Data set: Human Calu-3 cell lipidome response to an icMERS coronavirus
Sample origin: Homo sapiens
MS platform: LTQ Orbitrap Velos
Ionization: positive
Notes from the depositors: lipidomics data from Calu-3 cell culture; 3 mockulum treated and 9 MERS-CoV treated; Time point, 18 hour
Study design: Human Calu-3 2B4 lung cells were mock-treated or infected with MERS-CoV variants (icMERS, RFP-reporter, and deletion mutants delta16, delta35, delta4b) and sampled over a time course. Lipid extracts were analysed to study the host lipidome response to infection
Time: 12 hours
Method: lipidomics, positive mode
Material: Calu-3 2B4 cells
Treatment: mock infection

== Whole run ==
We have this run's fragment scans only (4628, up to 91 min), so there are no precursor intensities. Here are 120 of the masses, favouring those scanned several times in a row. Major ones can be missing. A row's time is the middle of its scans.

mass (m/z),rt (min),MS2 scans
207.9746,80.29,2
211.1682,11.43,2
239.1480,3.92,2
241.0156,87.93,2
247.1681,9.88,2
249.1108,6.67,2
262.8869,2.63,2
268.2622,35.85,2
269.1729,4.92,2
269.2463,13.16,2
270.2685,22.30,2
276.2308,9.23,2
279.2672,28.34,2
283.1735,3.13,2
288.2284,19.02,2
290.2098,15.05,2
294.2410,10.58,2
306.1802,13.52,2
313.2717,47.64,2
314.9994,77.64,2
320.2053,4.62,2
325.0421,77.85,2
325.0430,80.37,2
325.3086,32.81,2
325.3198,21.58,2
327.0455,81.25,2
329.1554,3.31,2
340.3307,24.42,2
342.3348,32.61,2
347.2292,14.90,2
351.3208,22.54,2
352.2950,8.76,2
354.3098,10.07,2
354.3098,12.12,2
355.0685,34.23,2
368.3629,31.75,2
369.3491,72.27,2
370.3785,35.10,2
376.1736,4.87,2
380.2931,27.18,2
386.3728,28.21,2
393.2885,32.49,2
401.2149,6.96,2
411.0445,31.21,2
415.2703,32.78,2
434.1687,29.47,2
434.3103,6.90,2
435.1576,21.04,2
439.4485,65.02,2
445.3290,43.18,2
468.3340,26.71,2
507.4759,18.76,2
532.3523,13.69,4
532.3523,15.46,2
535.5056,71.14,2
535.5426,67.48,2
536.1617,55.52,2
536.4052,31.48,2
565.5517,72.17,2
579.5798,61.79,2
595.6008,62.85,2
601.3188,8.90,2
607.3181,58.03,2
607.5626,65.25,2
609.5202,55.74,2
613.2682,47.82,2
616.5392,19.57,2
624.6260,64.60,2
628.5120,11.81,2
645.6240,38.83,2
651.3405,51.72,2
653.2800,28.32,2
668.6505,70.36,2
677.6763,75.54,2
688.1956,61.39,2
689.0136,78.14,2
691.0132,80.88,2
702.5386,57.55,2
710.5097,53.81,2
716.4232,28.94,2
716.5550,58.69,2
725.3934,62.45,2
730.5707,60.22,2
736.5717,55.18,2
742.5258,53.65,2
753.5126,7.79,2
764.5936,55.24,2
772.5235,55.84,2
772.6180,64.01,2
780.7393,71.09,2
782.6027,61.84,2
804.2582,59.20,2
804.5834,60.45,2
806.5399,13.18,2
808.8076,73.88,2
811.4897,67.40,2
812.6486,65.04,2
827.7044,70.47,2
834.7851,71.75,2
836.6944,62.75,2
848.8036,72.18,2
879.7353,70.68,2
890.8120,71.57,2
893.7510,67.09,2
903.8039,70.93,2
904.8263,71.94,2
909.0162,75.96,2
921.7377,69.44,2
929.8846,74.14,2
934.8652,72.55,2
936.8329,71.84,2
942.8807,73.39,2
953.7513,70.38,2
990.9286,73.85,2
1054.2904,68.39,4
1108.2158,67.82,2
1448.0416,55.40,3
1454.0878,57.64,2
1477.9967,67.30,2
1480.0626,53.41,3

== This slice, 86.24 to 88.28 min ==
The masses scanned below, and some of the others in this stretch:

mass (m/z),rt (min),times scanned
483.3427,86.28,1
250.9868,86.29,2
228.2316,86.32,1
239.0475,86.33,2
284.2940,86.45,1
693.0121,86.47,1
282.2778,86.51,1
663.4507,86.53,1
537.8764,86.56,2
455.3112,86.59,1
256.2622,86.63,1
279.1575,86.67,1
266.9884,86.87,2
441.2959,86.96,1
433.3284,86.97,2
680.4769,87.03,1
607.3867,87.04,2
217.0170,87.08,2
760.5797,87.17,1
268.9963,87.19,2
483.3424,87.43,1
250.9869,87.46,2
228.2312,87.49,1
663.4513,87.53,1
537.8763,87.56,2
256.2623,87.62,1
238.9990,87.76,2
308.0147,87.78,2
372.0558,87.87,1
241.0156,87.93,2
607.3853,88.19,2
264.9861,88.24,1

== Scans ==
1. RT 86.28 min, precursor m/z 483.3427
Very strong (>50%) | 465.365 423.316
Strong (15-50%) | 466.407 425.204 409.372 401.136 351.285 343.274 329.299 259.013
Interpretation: Ion formula probably C29H48NaO4+. Another ion of the same compound would help confirm this.

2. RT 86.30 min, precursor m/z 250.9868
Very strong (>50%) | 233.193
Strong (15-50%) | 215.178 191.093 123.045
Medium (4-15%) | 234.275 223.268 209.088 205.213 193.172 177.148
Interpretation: Reads as inorganic or metal-containing ion. This scan alone may not settle the call. Confidence 0.78.

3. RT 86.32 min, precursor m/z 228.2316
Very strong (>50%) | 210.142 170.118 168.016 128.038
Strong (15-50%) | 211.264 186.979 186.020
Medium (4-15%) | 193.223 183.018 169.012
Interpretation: Ion formula probably C14H30NO+. This scan alone may not settle the call. Some main peaks are unassigned, so the spectrum may be mixed.

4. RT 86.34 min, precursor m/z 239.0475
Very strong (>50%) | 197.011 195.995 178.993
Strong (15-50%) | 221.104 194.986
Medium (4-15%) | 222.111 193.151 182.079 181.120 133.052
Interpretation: Reads as inorganic or metal-containing ion. This scan alone may not settle the call. Confidence 0.61.

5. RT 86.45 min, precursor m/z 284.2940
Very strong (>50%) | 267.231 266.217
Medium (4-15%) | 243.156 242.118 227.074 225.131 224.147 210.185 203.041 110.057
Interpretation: Ion formula probably C18H38NO+. This scan alone may not settle the call. Some main peaks are unassigned, so the spectrum may be mixed.

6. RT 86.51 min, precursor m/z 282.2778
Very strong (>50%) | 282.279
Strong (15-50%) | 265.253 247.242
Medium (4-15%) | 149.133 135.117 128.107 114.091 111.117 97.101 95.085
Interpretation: Tentatively the lipid FA 18:1 amide (C18H35NO, [M+H]+). Confidence 0.61.
Peaks:
  95.085 = C7H11+ (loss of C11H25NO)
  97.101 = C7H13+ (loss of C11H23NO)
  111.117 = C8H15+ (loss of C10H21NO)
  114.091 = C6H12NO+ (loss of C12H24)
  128.107 = C7H14NO+ (loss of C11H22)
  135.117 = C10H15+
  149.133 = C11H17+
  247.242 = C18H31+ (loss of H2O + NH3)
  265.253 = C18H33O+ (loss of NH3)
  282.279 = C18H36NO+ (precursor)

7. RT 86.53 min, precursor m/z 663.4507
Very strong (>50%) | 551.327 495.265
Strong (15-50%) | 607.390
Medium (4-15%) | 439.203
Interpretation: Tentatively Tris(2,4-di-tert-butylphenyl)phosphate, CC(C)(C)c1ccc(OP(=O)(Oc2ccc(C(C)(C)C)cc2C(C)(C)C)Oc2ccc(C(C)(C)C)cc2C(C)(C)C)c(C(C)(C)C)c1 (C42H63O4P, [M+H]+). Confidence 0.54. Likely class: Organic phosphoric acids and derivatives.
Structure candidates for C42H63O4P [M+H]+, most likely first:
  Tris(2,4-di-tert-butylphenyl)phosphate, CC(C)(C)c1ccc(OP(=O)(Oc2ccc(C(C)(C)C)cc2C(C)(C)C)Oc2ccc(C(C)(C)C)cc2C(C)(C)C)c(C(C)(C)C)c1, p=0.54
  tris(3,5-ditert-butylphenyl) phosphate, CC(C)(C)c1cc(OP(=O)(Oc2cc(C(C)(C)C)cc(C(C)(C)C)c2)Oc2cc(C(C)(C)C)cc(C(C)(C)C)c2)cc(C(C)(C)C)c1, p=0.04
  not listed, p=0.42
Peaks:
  439.203 = C26H32O4P+
  495.265 = C30H40O4P+ (loss of C12H24)
  551.327 = C34H48O4P+ (loss of C8H16)
  607.390 = C38H56O4P+ (loss of C4H8)

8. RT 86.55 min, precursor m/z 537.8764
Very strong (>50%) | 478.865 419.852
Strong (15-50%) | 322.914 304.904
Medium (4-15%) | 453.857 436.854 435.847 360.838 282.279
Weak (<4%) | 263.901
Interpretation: Reads as inorganic or metal-containing ion. Confidence 0.80.

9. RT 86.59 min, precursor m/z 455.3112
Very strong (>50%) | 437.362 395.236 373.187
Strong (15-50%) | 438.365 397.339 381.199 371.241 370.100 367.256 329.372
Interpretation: Ion formula probably C27H44NaO4+. Another ion of the same compound would help confirm this.

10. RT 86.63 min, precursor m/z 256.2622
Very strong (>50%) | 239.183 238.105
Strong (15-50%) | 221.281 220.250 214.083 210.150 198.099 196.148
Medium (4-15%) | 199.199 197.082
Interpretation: Ion formula probably C16H34NO+. Some main peaks are unassigned, so the spectrum may be mixed.

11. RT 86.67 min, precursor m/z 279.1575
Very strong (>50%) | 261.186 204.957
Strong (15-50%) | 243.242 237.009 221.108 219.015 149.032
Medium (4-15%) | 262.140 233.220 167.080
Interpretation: Composition C16H23O4+; not identified further. This scan alone may not settle the call. Some main peaks are unassigned, so the spectrum may be mixed.

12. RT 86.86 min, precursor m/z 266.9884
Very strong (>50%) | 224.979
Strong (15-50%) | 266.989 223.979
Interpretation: Reads as inorganic or metal-containing ion. Confidence 0.80.

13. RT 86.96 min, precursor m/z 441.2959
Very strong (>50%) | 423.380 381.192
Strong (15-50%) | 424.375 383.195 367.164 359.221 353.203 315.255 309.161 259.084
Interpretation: Ion formula probably C26H42NaO4+. Another ion of the same compound would help confirm this.

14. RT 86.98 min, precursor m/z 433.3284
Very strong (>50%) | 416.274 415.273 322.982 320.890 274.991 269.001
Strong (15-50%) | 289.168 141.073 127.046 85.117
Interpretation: Ion formula probably C27H45O4+. This scan alone may not settle the call. Some main peaks are unassigned, so the spectrum may be mixed.

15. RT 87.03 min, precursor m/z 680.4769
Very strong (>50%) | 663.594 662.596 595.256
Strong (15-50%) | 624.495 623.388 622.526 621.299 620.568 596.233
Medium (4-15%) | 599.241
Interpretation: Ion formula probably C42H67NO4P+. Another ion of the same compound would help confirm this.

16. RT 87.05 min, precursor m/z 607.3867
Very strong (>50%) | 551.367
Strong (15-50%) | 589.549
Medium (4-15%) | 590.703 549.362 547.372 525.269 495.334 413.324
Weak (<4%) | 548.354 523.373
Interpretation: Ion formula probably C38H56O4P+. This scan alone may not settle the call.

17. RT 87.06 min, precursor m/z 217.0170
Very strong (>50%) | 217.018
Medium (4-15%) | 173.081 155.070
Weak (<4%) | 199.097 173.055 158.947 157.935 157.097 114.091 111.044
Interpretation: Unknown.

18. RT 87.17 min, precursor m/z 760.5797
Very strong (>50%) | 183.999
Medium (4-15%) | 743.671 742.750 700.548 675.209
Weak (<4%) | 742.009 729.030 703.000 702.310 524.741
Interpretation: Ion formula probably C42H83NO8P+. This scan alone may not settle the call.

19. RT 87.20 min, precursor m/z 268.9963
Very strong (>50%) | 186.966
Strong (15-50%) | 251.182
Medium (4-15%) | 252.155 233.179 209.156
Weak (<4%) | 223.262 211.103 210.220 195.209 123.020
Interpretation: Probably not a sample metabolite as such: salt cluster ion, C6H9O6Na4+. This scan alone may not settle the call. Confidence 0.95.

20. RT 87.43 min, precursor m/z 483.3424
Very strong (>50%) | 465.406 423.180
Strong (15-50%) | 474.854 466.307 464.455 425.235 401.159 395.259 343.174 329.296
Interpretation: Ion formula probably C29H48NaO4+. Another ion of the same compound would help confirm this.

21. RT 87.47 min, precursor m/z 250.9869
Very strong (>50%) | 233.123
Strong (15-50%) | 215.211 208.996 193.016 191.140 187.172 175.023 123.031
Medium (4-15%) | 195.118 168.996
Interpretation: Reads as inorganic or metal-containing ion. This scan alone may not settle the call. Confidence 0.78.

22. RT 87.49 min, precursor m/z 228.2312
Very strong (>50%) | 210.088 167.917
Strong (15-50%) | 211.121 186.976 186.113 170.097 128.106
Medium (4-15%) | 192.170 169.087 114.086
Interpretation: Ion formula probably C14H30NO+. Some main peaks are unassigned, so the spectrum may be mixed.

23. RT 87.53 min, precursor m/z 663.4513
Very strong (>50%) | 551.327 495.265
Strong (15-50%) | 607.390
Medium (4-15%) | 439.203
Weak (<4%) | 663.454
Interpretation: Tentatively Tris(2,4-di-tert-butylphenyl)phosphate, CC(C)(C)c1ccc(OP(=O)(Oc2ccc(C(C)(C)C)cc2C(C)(C)C)Oc2ccc(C(C)(C)C)cc2C(C)(C)C)c(C(C)(C)C)c1 (C42H63O4P, [M+H]+). Confidence 0.54. Likely class: Organic phosphoric acids and derivatives.
Structure candidates for C42H63O4P [M+H]+, most likely first:
  Tris(2,4-di-tert-butylphenyl)phosphate, CC(C)(C)c1ccc(OP(=O)(Oc2ccc(C(C)(C)C)cc2C(C)(C)C)Oc2ccc(C(C)(C)C)cc2C(C)(C)C)c(C(C)(C)C)c1, p=0.54
  tris(3,5-ditert-butylphenyl) phosphate, CC(C)(C)c1cc(OP(=O)(Oc2cc(C(C)(C)C)cc(C(C)(C)C)c2)Oc2cc(C(C)(C)C)cc(C(C)(C)C)c2)cc(C(C)(C)C)c1, p=0.04
  not listed, p=0.42
Peaks:
  439.203 = C26H32O4P+
  495.265 = C30H40O4P+ (loss of C12H24)
  551.327 = C34H48O4P+ (loss of C8H16)
  607.390 = C38H56O4P+ (loss of C4H8)
  663.454 = C42H64O4P+ (precursor)

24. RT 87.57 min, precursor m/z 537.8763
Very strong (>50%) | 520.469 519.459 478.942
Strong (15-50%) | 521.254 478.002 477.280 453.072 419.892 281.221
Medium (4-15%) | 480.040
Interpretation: Reads as inorganic or metal-containing ion. This scan alone may not settle the call. Confidence 0.78.

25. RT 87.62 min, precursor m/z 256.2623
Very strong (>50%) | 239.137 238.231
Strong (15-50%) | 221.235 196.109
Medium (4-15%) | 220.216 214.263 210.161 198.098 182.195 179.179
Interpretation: Ion formula probably C16H34NO+. Some main peaks are unassigned, so the spectrum may be mixed.

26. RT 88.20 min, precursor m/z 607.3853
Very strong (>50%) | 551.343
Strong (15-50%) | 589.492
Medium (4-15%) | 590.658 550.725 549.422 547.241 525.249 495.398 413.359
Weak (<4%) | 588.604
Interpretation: Ion formula probably C38H56O4P+. This scan alone may not settle the call.

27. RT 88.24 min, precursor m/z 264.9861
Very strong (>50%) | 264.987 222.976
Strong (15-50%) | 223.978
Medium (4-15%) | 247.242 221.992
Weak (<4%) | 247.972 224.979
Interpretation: Losses from the precursor: C2H2O to 222.976. Ranked ion formulas (unconfirmed): C4H11O9P2+ 0.12.

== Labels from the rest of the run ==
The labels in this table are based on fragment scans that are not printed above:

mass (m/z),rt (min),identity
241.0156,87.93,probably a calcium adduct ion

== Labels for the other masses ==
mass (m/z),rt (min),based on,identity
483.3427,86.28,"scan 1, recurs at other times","tentatively C29H48NaO4+ (perhaps background, or a peak's tail)"
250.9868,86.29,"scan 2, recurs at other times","probably an inorganic or metal-containing ion (perhaps background, or a peak's tail)"
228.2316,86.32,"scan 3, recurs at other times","tentatively C14H30NO+ (the spectrum may be mixed) (perhaps background, or a peak's tail)"
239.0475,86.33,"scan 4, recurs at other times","probably an inorganic or metal-containing ion (perhaps background, or a peak's tail)"
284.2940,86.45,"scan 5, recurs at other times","tentatively C18H38NO+ (the spectrum may be mixed) (perhaps background, or a peak's tail)"
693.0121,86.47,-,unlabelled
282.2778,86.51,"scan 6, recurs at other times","tentatively FA 18:1 amide, C18H35NO [M+H]+, usually a lab contaminant (perhaps background, or a peak's tail)"
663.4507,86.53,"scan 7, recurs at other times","tentatively Tris(2,4-di-tert-butylphenyl)phosphate, C42H63O4P [M+H]+, usually a lab contaminant (perhaps background, or a peak's tail)"
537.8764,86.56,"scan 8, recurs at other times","probably an inorganic or metal-containing ion (perhaps background, or a peak's tail)"
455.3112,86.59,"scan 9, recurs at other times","tentatively C27H44NaO4+ (perhaps background, or a peak's tail)"
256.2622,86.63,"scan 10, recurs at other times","tentatively C16H34NO+ (the spectrum may be mixed) (perhaps background, or a peak's tail)"
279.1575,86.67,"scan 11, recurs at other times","probably C16H23O4+ (the spectrum may be mixed) (perhaps background, or a peak's tail)"
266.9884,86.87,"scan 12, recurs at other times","probably an inorganic or metal-containing ion (perhaps background, or a peak's tail)"
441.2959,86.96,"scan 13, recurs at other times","tentatively C26H42NaO4+ (perhaps background, or a peak's tail)"
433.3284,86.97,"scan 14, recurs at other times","tentatively C27H45O4+ (the spectrum may be mixed) (perhaps background, or a peak's tail)"
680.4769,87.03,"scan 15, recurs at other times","tentatively C42H67NO4P+ (perhaps background, or a peak's tail)"
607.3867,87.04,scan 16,tentatively C38H56O4P+
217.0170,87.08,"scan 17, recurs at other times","unlabelled (perhaps background, or a peak's tail)"
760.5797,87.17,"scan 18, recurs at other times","tentatively C42H83NO8P+ (perhaps background, or a peak's tail)"
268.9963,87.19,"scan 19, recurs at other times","probably a salt cluster ion (perhaps background, or a peak's tail)"
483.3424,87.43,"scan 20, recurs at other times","tentatively C29H48NaO4+ (perhaps background, or a peak's tail)"
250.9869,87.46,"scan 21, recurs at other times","probably an inorganic or metal-containing ion (perhaps background, or a peak's tail)"
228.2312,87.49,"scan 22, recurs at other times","tentatively C14H30NO+ (the spectrum may be mixed) (perhaps background, or a peak's tail)"
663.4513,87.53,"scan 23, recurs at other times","tentatively Tris(2,4-di-tert-butylphenyl)phosphate, C42H63O4P [M+H]+, usually a lab contaminant (perhaps background, or a peak's tail)"
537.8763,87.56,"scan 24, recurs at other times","probably an inorganic or metal-containing ion (perhaps background, or a peak's tail)"
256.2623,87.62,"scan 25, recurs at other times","tentatively C16H34NO+ (the spectrum may be mixed) (perhaps background, or a peak's tail)"
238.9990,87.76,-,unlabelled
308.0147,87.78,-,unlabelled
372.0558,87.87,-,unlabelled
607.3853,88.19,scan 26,tentatively C38H56O4P+
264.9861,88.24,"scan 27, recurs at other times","unlabelled (perhaps background, or a peak's tail)"